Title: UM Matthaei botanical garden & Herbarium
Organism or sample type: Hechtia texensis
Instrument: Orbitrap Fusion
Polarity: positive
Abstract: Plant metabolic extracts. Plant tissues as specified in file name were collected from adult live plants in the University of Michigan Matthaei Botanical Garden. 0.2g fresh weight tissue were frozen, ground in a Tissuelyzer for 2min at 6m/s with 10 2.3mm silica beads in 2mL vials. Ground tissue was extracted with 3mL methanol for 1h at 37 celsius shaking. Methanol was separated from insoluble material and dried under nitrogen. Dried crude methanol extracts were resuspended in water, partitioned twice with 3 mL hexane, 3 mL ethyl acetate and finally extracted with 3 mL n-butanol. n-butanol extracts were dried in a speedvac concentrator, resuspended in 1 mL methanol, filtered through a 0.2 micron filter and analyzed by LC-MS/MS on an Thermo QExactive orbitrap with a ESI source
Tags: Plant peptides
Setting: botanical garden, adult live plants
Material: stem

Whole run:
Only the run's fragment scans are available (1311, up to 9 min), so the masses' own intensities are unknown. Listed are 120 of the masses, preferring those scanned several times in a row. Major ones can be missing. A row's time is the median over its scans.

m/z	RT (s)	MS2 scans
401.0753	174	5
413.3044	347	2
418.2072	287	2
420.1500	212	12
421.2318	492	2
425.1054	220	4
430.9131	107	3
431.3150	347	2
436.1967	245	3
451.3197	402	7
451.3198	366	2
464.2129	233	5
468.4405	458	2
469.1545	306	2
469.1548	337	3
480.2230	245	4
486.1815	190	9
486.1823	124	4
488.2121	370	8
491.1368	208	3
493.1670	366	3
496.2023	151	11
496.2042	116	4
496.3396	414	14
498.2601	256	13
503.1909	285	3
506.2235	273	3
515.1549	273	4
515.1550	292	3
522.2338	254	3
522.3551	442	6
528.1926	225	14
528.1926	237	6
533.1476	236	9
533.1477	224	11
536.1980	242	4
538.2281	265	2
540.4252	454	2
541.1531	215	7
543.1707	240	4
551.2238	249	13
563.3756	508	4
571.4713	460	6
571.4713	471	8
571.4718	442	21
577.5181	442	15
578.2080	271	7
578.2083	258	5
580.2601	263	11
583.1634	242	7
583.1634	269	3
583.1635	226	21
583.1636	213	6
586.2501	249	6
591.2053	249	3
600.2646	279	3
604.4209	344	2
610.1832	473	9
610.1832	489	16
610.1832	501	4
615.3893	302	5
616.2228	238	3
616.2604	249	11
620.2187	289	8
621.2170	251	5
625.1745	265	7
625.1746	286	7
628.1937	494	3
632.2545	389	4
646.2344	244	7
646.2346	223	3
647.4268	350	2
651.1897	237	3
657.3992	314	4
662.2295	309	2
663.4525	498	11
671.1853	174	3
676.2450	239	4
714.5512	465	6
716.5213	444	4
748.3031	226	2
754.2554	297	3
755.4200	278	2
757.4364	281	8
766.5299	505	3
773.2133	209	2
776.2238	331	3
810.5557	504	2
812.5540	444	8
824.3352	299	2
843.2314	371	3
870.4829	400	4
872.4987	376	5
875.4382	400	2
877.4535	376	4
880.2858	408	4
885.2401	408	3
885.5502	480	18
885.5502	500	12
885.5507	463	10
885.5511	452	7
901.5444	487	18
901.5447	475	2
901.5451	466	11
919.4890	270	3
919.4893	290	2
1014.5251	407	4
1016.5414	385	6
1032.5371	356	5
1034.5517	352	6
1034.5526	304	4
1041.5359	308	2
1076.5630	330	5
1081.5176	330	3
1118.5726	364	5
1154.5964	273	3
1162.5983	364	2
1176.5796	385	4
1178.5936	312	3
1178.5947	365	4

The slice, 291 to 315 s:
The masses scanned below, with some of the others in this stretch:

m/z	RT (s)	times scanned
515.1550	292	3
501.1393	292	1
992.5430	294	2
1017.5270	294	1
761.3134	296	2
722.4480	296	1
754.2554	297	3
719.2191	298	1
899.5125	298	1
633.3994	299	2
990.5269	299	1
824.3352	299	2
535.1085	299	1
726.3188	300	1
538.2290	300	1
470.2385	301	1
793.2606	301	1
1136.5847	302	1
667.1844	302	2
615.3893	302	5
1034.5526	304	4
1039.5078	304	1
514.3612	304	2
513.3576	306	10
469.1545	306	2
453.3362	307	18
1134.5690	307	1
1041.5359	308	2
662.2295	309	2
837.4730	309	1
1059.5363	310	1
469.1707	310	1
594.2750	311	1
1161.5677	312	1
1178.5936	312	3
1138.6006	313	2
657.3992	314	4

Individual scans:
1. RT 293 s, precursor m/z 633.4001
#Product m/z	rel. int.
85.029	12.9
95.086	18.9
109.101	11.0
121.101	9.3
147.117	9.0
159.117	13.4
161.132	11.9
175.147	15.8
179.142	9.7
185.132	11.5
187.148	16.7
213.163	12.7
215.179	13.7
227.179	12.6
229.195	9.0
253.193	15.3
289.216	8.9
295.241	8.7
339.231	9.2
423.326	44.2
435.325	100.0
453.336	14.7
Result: Tentative composition C36H57O9+. Confidence 0.84.
Fragment ions: 85.029 = C4H5O2+; 95.086 = C7H11+; 109.101 = C8H13+; 121.101 = C9H13+; 147.117 = C11H15+; 159.117 = C12H15+; 161.132 = C12H17+; 175.147 = C13H19+; 179.142 = C12H19O+; 185.132 = C14H17+; 187.148 = C14H19+; 213.163 = C16H21+; 215.179 = C16H23+; 227.179 = C17H23+; 229.195 = C17H25+; 289.216 = C19H29O2+; 295.241 = C22H31+; 339.231 = C23H31O2+; 423.326 = C29H43O2+; 435.325 = C30H43O2+ loss of C6H14O7; 453.336 = C30H45O3+ loss of C6H12O6

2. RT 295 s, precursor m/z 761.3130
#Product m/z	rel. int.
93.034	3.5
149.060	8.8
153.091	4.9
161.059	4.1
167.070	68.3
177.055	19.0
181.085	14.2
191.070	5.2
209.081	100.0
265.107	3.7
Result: Tentative composition C37H49N2O15+. Another ion of the same compound would help confirm this. Confidence 0.60.
Fragment ions: 149.060 = C9H9O2+; 153.091 = C9H13O2+; 161.059 = C10H9O2+; 167.070 = C9H11O3+; 177.055 = C10H9O3+; 181.085 = C10H13O3+; 191.070 = C11H11O3+; 209.081 = C11H13O4+

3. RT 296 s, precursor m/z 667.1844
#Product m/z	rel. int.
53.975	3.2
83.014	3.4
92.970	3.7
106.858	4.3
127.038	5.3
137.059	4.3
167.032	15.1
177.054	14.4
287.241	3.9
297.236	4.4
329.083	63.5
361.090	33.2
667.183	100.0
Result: Ion C28H36NaO17+, likely [M+Na]+ of C28H36O17; structure open. Confidence 0.93.
Fragment ions: 127.038 = C6H7O3+; 137.059 = C8H9O2+; 167.032 = C6H8NaO4+; 177.054 = C10H9O3+; 329.083 = C12H18NaO9+; 361.090 = C16H18NaO8+; 667.183 = C28H36NaO17+ precursor

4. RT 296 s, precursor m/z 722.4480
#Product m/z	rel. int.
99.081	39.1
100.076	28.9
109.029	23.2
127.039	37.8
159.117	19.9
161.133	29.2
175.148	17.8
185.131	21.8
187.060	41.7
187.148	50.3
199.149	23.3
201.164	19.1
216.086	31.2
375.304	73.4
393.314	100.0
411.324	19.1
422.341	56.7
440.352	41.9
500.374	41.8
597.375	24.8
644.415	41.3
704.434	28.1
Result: Ion C39H64NO11+, likely [M+H]+ of C39H63NO11; structure open. Confidence 0.80.
Fragment ions: 99.081 = C6H11O+; 100.076 = C5H10NO+; 109.029 = C6H5O2+; 127.039 = C6H7O3+; 159.117 = C12H15+; 161.133 = C12H17+; 175.148 = C13H19+; 187.060 = C8H11O5+; 187.148 = C14H19+; 199.149 = C15H19+; 201.164 = C15H21+; 216.086 = C9H14NO5+; 375.304 = C28H39+; 393.314 = C28H41O+; 411.324 = C28H43O2+; 422.341 = C29H44NO+; 440.352 = C29H46NO2+; 500.374 = C31H50NO4+; 644.415 = C37H58NO8+ loss of C2H6O3; 704.434 = C39H62NO10+ loss of H2O

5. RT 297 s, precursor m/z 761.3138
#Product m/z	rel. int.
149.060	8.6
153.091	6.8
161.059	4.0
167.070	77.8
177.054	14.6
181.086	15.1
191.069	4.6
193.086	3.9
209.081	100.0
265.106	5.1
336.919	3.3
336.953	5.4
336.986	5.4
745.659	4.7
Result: Tentative composition C37H49N2O15+. Another ion of the same compound would help confirm this. Confidence 0.60.
Fragment ions: 149.060 = C9H9O2+; 153.091 = C9H13O2+; 161.059 = C10H9O2+; 167.070 = C9H11O3+; 177.054 = C10H9O3+; 181.086 = C10H13O3+; 209.081 = C11H13O4+

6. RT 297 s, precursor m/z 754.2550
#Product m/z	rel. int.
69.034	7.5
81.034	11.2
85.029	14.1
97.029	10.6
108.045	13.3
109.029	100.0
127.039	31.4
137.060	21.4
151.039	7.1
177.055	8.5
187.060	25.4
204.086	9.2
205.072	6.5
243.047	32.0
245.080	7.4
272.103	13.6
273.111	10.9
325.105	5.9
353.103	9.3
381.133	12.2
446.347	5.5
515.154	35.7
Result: Ion C34H44NO18+, likely [M+NH4]+ of C34H40O18; structure open. Confidence 0.95. Likely class: Lignan glycosides.
Fragment ions: 69.034 = C4H5O+; 81.034 = C5H5O+; 85.029 = C4H5O2+; 97.029 = C5H5O2+; 109.029 = C6H5O2+; 127.039 = C6H7O3+; 137.060 = C8H9O2+; 151.039 = C8H7O3+; 177.055 = C10H9O3+; 187.060 = C8H11O5+; 204.086 = C8H14NO5+; 205.072 = C8H13O6+; 245.080 = C14H13O4+; 353.103 = C20H17O6+; 381.133 = C22H21O6+; 515.154 = C26H27O11+

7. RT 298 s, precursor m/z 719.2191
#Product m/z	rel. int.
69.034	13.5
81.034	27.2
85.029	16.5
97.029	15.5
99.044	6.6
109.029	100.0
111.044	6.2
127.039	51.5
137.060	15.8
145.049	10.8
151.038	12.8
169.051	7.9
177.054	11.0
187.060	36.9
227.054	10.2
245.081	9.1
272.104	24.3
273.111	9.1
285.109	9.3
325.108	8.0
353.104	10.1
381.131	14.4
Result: Elutes with scan 6, and together they fit one molecule, C34H40O18, as [M+NH4]+ there and [M+H-H2O]+ here. That would make the ion C34H39O17+.
Fragment ions: 69.034 = C4H5O+; 81.034 = C5H5O+; 85.029 = C4H5O2+; 97.029 = C5H5O2+; 99.044 = C5H7O2+; 109.029 = C6H5O2+; 111.044 = C6H7O2+; 127.039 = C6H7O3+; 137.060 = C8H9O2+; 145.049 = C6H9O4+; 151.038 = C8H7O3+; 169.051 = C8H9O4+; 177.054 = C10H9O3+; 187.060 = C8H11O5+; 245.081 = C14H13O4+; 272.104 = C16H16O4+•; 325.108 = C19H17O5+

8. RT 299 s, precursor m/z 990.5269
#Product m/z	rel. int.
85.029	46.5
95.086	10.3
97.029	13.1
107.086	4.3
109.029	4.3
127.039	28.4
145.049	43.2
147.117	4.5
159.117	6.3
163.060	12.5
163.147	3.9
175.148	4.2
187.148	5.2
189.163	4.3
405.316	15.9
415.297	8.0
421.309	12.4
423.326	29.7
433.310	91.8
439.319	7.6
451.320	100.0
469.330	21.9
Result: Ion C48H80NO20+, likely [M+NH4]+ of C48H76O20; structure open. Confidence 0.99.
Fragment ions: 85.029 = C4H5O2+; 95.086 = C7H11+; 97.029 = C5H5O2+; 107.086 = C8H11+; 109.029 = C6H5O2+; 127.039 = C6H7O3+; 145.049 = C6H9O4+; 147.117 = C11H15+; 159.117 = C12H15+; 163.060 = C6H11O5+; 175.148 = C13H19+; 187.148 = C14H19+; 405.316 = C29H41O+; 421.309 = C29H41O2+; 423.326 = C29H43O2+; 433.310 = C30H41O2+; 439.319 = C29H43O3+; 451.320 = C30H43O3+; 469.330 = C30H45O4+

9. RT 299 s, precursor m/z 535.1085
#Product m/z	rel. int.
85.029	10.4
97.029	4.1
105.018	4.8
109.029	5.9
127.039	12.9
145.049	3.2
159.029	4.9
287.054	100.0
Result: Likely UNII-Y21Y84KXUM, O=C(O)CC(=O)OCC1OC(Oc2c(-c3ccc(O)cc3)oc3cc(O)cc(O)c3c2=O)C(O)C(O)C1O or a close isomer (C24H22O14, [M+H]+). Confidence 0.76.
Fragment ions: 85.029 = C4H5O2+; 97.029 = C5H5O2+; 105.018 = C3H5O4+; 109.029 = C6H5O2+; 127.039 = C6H7O3+; 159.029 = C6H7O5+; 287.054 = C15H11O6+

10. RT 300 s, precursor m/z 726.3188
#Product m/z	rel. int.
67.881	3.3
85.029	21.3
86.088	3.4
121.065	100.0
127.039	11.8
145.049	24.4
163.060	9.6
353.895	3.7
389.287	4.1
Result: By mass alone: 121.065 C8H9O+, 85.029 C4H5O2+.

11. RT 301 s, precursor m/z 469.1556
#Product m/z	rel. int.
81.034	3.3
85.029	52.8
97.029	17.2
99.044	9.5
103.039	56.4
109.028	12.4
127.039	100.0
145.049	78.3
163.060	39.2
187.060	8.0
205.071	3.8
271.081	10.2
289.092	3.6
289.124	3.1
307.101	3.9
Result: Ion formula C18H29O14+; adduct and structure open. Confidence 0.98.
Fragment ions: 85.029 = C4H5O2+; 97.029 = C5H5O2+; 99.044 = C5H7O2+; 103.039 = C4H7O3+; 109.028 = C6H5O2+; 127.039 = C6H7O3+; 145.049 = C6H9O4+; 163.060 = C6H11O5+; 187.060 = C8H11O5+; 271.081 = C12H15O7+ loss of C6H14O7

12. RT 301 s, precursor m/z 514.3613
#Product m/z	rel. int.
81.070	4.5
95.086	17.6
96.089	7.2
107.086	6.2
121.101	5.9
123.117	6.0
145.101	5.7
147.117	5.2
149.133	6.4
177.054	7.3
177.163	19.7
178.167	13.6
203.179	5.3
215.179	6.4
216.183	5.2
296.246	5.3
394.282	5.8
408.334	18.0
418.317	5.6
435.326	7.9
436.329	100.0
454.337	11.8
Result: Tentative composition C32H49O5+. What was isolated is the M+1 isotope of that ion.

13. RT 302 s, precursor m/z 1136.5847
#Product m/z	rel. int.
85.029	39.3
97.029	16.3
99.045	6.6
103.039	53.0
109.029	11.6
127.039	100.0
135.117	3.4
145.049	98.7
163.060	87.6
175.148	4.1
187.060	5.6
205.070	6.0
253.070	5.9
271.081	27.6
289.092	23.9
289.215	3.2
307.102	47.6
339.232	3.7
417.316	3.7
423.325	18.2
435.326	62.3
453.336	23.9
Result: Ion C54H90NO24+, likely [M+NH4]+ of C54H86O24; structure open. Confidence 0.97.
Fragment ions: 85.029 = C4H5O2+; 97.029 = C5H5O2+; 99.045 = C5H7O2+; 103.039 = C4H7O3+; 109.029 = C6H5O2+; 127.039 = C6H7O3+; 145.049 = C6H9O4+; 163.060 = C6H11O5+; 175.148 = C13H19+; 187.060 = C8H11O5+; 205.070 = C8H13O6+; 253.070 = C12H13O6+; 271.081 = C12H15O7+; 289.092 = C12H17O8+; 307.102 = C12H19O9+; 423.325 = C29H43O2+; 435.326 = C30H43O2+; 453.336 = C30H45O3+

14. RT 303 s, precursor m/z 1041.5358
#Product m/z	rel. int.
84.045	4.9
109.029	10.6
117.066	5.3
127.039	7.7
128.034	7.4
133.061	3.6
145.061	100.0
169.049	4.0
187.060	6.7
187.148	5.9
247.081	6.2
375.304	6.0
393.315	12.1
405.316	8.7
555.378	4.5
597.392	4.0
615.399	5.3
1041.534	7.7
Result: By mass alone: 145.061 C5H9N2O3+, 128.034 C5H6NO3+, 117.066 C4H9N2O2+, 109.029 C6H5O2+.

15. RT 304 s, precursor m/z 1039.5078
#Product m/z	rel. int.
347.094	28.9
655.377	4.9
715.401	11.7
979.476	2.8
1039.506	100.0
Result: Ion C50H80NaO21+, likely [M+Na]+ of C50H80O21; structure open. Confidence 0.97. Likely class: Prenol lipids.
Fragment ions: 347.094 = C12H20NaO10+; 715.401 = C38H60NaO11+; 1039.506 = C50H80NaO21+ precursor
Ranked candidates for C50H80O21 [M+Na]+: CC(=O)OCC1OC(OC2C(O)CC3(C)C(CCC4(C)C3CC=C3C5CC(C)(C)CCC5(C(=O)OC5OC(COC6OC(CO)C(O)C(O)C6O)C(O)C(O)C5O)CCC34C)C2(C)CO)C(O)C(O)C1O, p=17%; CC(=O)OCC1(C)C(OC2OC(CO)C(O)C(O)C2O)C(O)CC2(C)C1CCC1(C)C2CC=C2C3CC(C)(C)CCC3(C(=O)OC3OC(COC4OC(CO)C(O)C(O)C4O)C(O)C(O)C3O)CCC21C (in silico), p=9%; something else, p=74%

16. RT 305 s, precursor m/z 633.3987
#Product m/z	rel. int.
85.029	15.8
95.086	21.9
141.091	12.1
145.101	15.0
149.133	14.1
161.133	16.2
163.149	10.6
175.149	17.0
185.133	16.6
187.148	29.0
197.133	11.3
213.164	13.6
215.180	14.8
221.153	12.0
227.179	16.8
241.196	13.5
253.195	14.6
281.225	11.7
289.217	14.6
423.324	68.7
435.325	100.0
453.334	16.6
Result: Tentative composition C36H57O9+. Confidence 0.84.
Fragment ions: 85.029 = C4H5O2+; 95.086 = C7H11+; 141.091 = C8H13O2+; 145.101 = C11H13+; 149.133 = C11H17+; 161.133 = C12H17+; 163.149 = C12H19+; 175.149 = C13H19+; 185.133 = C14H17+; 187.148 = C14H19+; 197.133 = C15H17+; 213.164 = C16H21+; 215.180 = C16H23+; 221.153 = C14H21O2+; 227.179 = C17H23+; 241.196 = C18H25+; 253.195 = C19H25+; 281.225 = C21H29+; 289.217 = C19H29O2+; 423.324 = C29H43O2+; 435.325 = C30H43O2+ loss of C6H14O7; 453.334 = C30H45O3+ loss of C6H12O6

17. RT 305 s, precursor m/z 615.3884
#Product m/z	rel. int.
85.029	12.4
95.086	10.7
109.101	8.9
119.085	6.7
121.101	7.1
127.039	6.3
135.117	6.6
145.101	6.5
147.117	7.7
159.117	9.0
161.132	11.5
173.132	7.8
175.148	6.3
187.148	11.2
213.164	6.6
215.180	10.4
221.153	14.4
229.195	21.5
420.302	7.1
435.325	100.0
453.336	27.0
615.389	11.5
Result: Ion formula C36H55O8+; adduct and structure open. Confidence 1.00.
Fragment ions: 85.029 = C4H5O2+; 95.086 = C7H11+; 109.101 = C8H13+; 119.085 = C9H11+; 121.101 = C9H13+; 127.039 = C6H7O3+; 135.117 = C10H15+; 145.101 = C11H13+; 147.117 = C11H15+; 159.117 = C12H15+; 161.132 = C12H17+; 173.132 = C13H17+; 175.148 = C13H19+; 187.148 = C14H19+; 213.164 = C16H21+; 215.180 = C16H23+; 221.153 = C14H21O2+; 229.195 = C17H25+; 435.325 = C30H43O2+ loss of C6H12O6; 453.336 = C30H45O3+ loss of C6H10O5; 615.389 = C36H55O8+ precursor

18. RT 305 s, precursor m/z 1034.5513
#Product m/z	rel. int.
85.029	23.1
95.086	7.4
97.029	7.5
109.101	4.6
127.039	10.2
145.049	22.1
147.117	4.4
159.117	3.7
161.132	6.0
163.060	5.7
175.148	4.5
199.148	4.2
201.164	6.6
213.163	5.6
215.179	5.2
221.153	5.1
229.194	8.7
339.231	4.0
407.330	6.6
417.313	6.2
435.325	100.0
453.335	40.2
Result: Comes out with scan 15, and the two masses fit one molecule, C50H80O21, as [M+Na]+ there and [M+NH4]+ here. That would make the ion C50H84NO21+.
Fragment ions: 85.029 = C4H5O2+; 95.086 = C7H11+; 97.029 = C5H5O2+; 109.101 = C8H13+; 127.039 = C6H7O3+; 145.049 = C6H9O4+; 147.117 = C11H15+; 161.132 = C12H17+; 163.060 = C6H11O5+; 175.148 = C13H19+; 199.148 = C15H19+; 201.164 = C15H21+; 213.163 = C16H21+; 215.179 = C16H23+; 221.153 = C14H21O2+; 229.194 = C17H25+; 339.231 = C23H31O2+; 407.330 = C29H43O+; 435.325 = C30H43O2+; 453.335 = C30H45O3+

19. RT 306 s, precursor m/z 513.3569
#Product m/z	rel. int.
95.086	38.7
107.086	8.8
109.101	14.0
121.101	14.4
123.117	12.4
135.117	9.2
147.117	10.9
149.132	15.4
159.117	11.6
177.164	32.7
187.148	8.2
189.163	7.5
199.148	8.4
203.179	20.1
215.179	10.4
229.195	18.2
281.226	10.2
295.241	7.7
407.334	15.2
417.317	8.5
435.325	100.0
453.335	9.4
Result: Ion formula C32H49O5+; adduct and structure open. Confidence 1.00.
Fragment ions: 95.086 = C7H11+; 107.086 = C8H11+; 109.101 = C8H13+; 121.101 = C9H13+; 123.117 = C9H15+; 135.117 = C10H15+; 147.117 = C11H15+; 149.132 = C11H17+; 159.117 = C12H15+; 177.164 = C13H21+; 187.148 = C14H19+; 189.163 = C14H21+; 199.148 = C15H19+; 203.179 = C15H23+; 215.179 = C16H23+; 229.195 = C17H25+; 281.226 = C21H29+; 295.241 = C22H31+; 417.317 = C30H41O+; 435.325 = C30H43O2+ loss of C2H6O3; 453.335 = C30H45O3+ loss of C2H4O2

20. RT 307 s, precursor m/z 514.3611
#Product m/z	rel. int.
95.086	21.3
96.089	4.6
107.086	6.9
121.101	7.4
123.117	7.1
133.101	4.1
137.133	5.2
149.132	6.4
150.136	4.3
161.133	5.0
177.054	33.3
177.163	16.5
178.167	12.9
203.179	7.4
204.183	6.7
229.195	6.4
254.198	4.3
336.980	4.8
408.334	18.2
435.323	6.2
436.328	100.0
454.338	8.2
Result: Tentative composition C32H49O5+. What was isolated is the M+1 isotope of that ion.

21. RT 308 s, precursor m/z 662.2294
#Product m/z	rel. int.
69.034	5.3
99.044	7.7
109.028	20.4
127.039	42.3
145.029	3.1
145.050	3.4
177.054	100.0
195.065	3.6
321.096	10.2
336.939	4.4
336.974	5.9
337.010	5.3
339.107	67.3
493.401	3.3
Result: Tentatively COc1cc(C=CC(=O)OC2C(O)C(CO)OC2(COC(C)=O)OC2OC(COC(C)=O)C(O)C(O)C2OC(C)=O)ccc1O or a related isomer (C28H36O17, [M+NH4]+). Confidence 0.52.
Fragment ions: 69.034 = C4H5O+; 99.044 = C5H7O2+; 109.028 = C6H5O2+; 127.039 = C6H7O3+; 177.054 = C10H9O3+; 321.096 = C16H17O7+; 339.107 = C16H19O8+

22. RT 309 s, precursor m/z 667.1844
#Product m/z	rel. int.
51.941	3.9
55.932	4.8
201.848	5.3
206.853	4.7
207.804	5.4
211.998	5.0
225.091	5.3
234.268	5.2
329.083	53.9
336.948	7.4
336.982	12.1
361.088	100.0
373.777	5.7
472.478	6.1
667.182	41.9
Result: Tentative composition C28H36NaO17+. Confidence 0.80.
Fragment ions: 225.091 = C15H13O2+; 329.083 = C12H18NaO9+; 361.088 = C16H18NaO8+; 667.182 = C28H36NaO17+ precursor

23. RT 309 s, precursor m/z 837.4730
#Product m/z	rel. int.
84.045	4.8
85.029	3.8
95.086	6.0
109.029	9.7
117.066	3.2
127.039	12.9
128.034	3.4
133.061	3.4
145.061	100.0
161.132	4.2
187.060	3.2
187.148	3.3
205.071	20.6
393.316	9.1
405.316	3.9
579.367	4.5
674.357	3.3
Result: By mass alone: 145.061 C5H9N2O3+, 127.039 C6H7O3+, 109.029 C6H5O2+, 95.086 C7H11+.

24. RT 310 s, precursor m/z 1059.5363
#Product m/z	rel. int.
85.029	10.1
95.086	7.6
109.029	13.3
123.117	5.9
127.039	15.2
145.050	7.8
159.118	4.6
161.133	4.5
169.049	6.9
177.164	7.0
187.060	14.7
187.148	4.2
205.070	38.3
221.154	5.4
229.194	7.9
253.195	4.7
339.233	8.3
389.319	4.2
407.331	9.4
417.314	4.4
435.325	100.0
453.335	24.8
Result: Tentative composition C52H83O22+. Confidence 0.87.
Fragment ions: 85.029 = C4H5O2+; 95.086 = C7H11+; 109.029 = C6H5O2+; 123.117 = C9H15+; 127.039 = C6H7O3+; 145.050 = C6H9O4+; 161.133 = C12H17+; 169.049 = C8H9O4+; 177.164 = C13H21+; 187.060 = C8H11O5+; 187.148 = C14H19+; 205.070 = C8H13O6+; 221.154 = C14H21O2+; 253.195 = C19H25+; 339.233 = C23H31O2+; 389.319 = C29H41+; 407.331 = C29H43O+; 417.314 = C30H41O+; 435.325 = C30H43O2+; 453.335 = C30H45O3+

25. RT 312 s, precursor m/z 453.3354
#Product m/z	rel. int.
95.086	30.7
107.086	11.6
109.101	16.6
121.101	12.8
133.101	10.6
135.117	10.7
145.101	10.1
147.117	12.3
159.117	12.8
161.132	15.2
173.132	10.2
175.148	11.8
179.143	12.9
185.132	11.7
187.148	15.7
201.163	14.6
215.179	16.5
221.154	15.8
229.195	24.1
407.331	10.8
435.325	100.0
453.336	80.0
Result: Level 3: related to the [M+H]+ ion of Betulonic acid, C=C(C)C1CCC2(C(=O)O)CCC3(C)C(CCC4C5(C)CCC(=O)C(C)(C)C5CCC43C)C12, with -H2 (-2.0157 Da). Likely C30H44O3, observed as [M+H]+. The link is tentative.
Fragment ions: 95.086 = C7H11+; 107.086 = C8H11+; 109.101 = C8H13+; 121.101 = C9H13+; 133.101 = C10H13+; 135.117 = C10H15+; 145.101 = C11H13+; 147.117 = C11H15+; 159.117 = C12H15+; 161.132 = C12H17+; 173.132 = C13H17+; 175.148 = C13H19+; 185.132 = C14H17+; 187.148 = C14H19+; 201.163 = C15H21+; 215.179 = C16H23+; 407.331 = C29H43O+ loss of CH2O2; 435.325 = C30H43O2+ loss of H2O; 453.336 = C30H45O3+ precursor

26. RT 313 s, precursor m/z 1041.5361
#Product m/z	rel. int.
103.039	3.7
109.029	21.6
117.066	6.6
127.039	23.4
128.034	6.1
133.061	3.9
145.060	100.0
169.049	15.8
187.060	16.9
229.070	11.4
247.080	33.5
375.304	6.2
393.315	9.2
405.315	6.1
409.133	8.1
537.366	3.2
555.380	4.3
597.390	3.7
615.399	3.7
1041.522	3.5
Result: Tentative composition C56H81O18+. Another ion of the same compound would help confirm this. Confidence 0.55.
Fragment ions: 109.029 = C6H5O2+; 127.039 = C6H7O3+; 169.049 = C8H9O4+; 187.060 = C8H11O5+; 229.070 = C10H13O6+; 247.080 = C10H15O7+; 375.304 = C28H39+; 393.315 = C28H41O+; 405.315 = C29H41O+; 409.133 = C16H25O12+

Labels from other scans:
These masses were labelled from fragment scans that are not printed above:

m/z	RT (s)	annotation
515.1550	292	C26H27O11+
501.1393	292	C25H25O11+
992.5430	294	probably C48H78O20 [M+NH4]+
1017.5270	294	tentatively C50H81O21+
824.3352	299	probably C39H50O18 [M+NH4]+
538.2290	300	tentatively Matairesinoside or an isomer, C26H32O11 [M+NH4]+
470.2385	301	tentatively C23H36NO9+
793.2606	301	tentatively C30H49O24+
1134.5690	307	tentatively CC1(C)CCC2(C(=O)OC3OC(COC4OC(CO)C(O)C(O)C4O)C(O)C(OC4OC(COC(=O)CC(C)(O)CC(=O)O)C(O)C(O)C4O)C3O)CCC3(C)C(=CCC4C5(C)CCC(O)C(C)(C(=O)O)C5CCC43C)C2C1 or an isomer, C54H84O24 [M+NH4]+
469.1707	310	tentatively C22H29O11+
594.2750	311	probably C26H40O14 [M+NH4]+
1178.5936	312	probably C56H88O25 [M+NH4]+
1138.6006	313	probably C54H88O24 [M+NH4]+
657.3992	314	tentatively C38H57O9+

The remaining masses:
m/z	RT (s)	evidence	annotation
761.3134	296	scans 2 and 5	tentatively C37H49N2O15+
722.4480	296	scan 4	probably C39H63NO11 [M+H]+
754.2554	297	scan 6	probably C34H40O18 [M+NH4]+
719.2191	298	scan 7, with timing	probably [M+H-H2O]+ of the molecule that gives 754.2554 (C34H40O18)
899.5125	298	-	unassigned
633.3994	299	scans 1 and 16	tentatively C36H57O9+
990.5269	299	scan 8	probably C48H76O20 [M+NH4]+
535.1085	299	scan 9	likely UNII-Y21Y84KXUM or an isomer, C24H22O14 [M+H]+
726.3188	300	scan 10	unassigned
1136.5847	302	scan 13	probably C54H86O24 [M+NH4]+
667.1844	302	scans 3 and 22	probably C28H36O17 [M+Na]+
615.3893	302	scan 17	C36H55O8+
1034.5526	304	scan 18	probably C50H80O21 [M+NH4]+
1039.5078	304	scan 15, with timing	probably [M+Na]+ of the molecule that gives 1034.5526 (C50H80O21)
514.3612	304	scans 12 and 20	perhaps an isotope peak of C32H49O5+
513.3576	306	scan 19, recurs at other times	C32H49O5+ (perhaps background, or a peak's tail)
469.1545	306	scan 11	C18H29O14+
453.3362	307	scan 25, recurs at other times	probably C30H44O3 [M+H]+ (perhaps background, or a peak's tail)
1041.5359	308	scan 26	tentatively C56H81O18+
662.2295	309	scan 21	tentatively COc1cc(C=CC(=O)OC2C(O)C(CO)OC2(COC(C)=O)OC2OC(COC(C)=O)C(O)C(O)C2OC(C)=O)ccc1O or an isomer, C28H36O17 [M+NH4]+
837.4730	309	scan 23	unassigned
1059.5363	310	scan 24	tentatively C52H83O22+
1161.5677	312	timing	probably [M+H]+ of the molecule that gives 1178.5936 (C56H88O25)

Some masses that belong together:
- At 297 s, 2 masses probably come from one molecule, C34H40O18: 754.2554 [M+NH4]+ and 719.2191 [M+H-H2O]+.
- At 304 s, 2 masses probably come from one molecule, C50H80O21: 1034.5526 [M+NH4]+ and 1039.5078 [M+Na]+.
- At 312 s, 2 masses probably come from one molecule, C56H88O25: 1178.5936 [M+NH4]+ and 1161.5677 [M+H]+.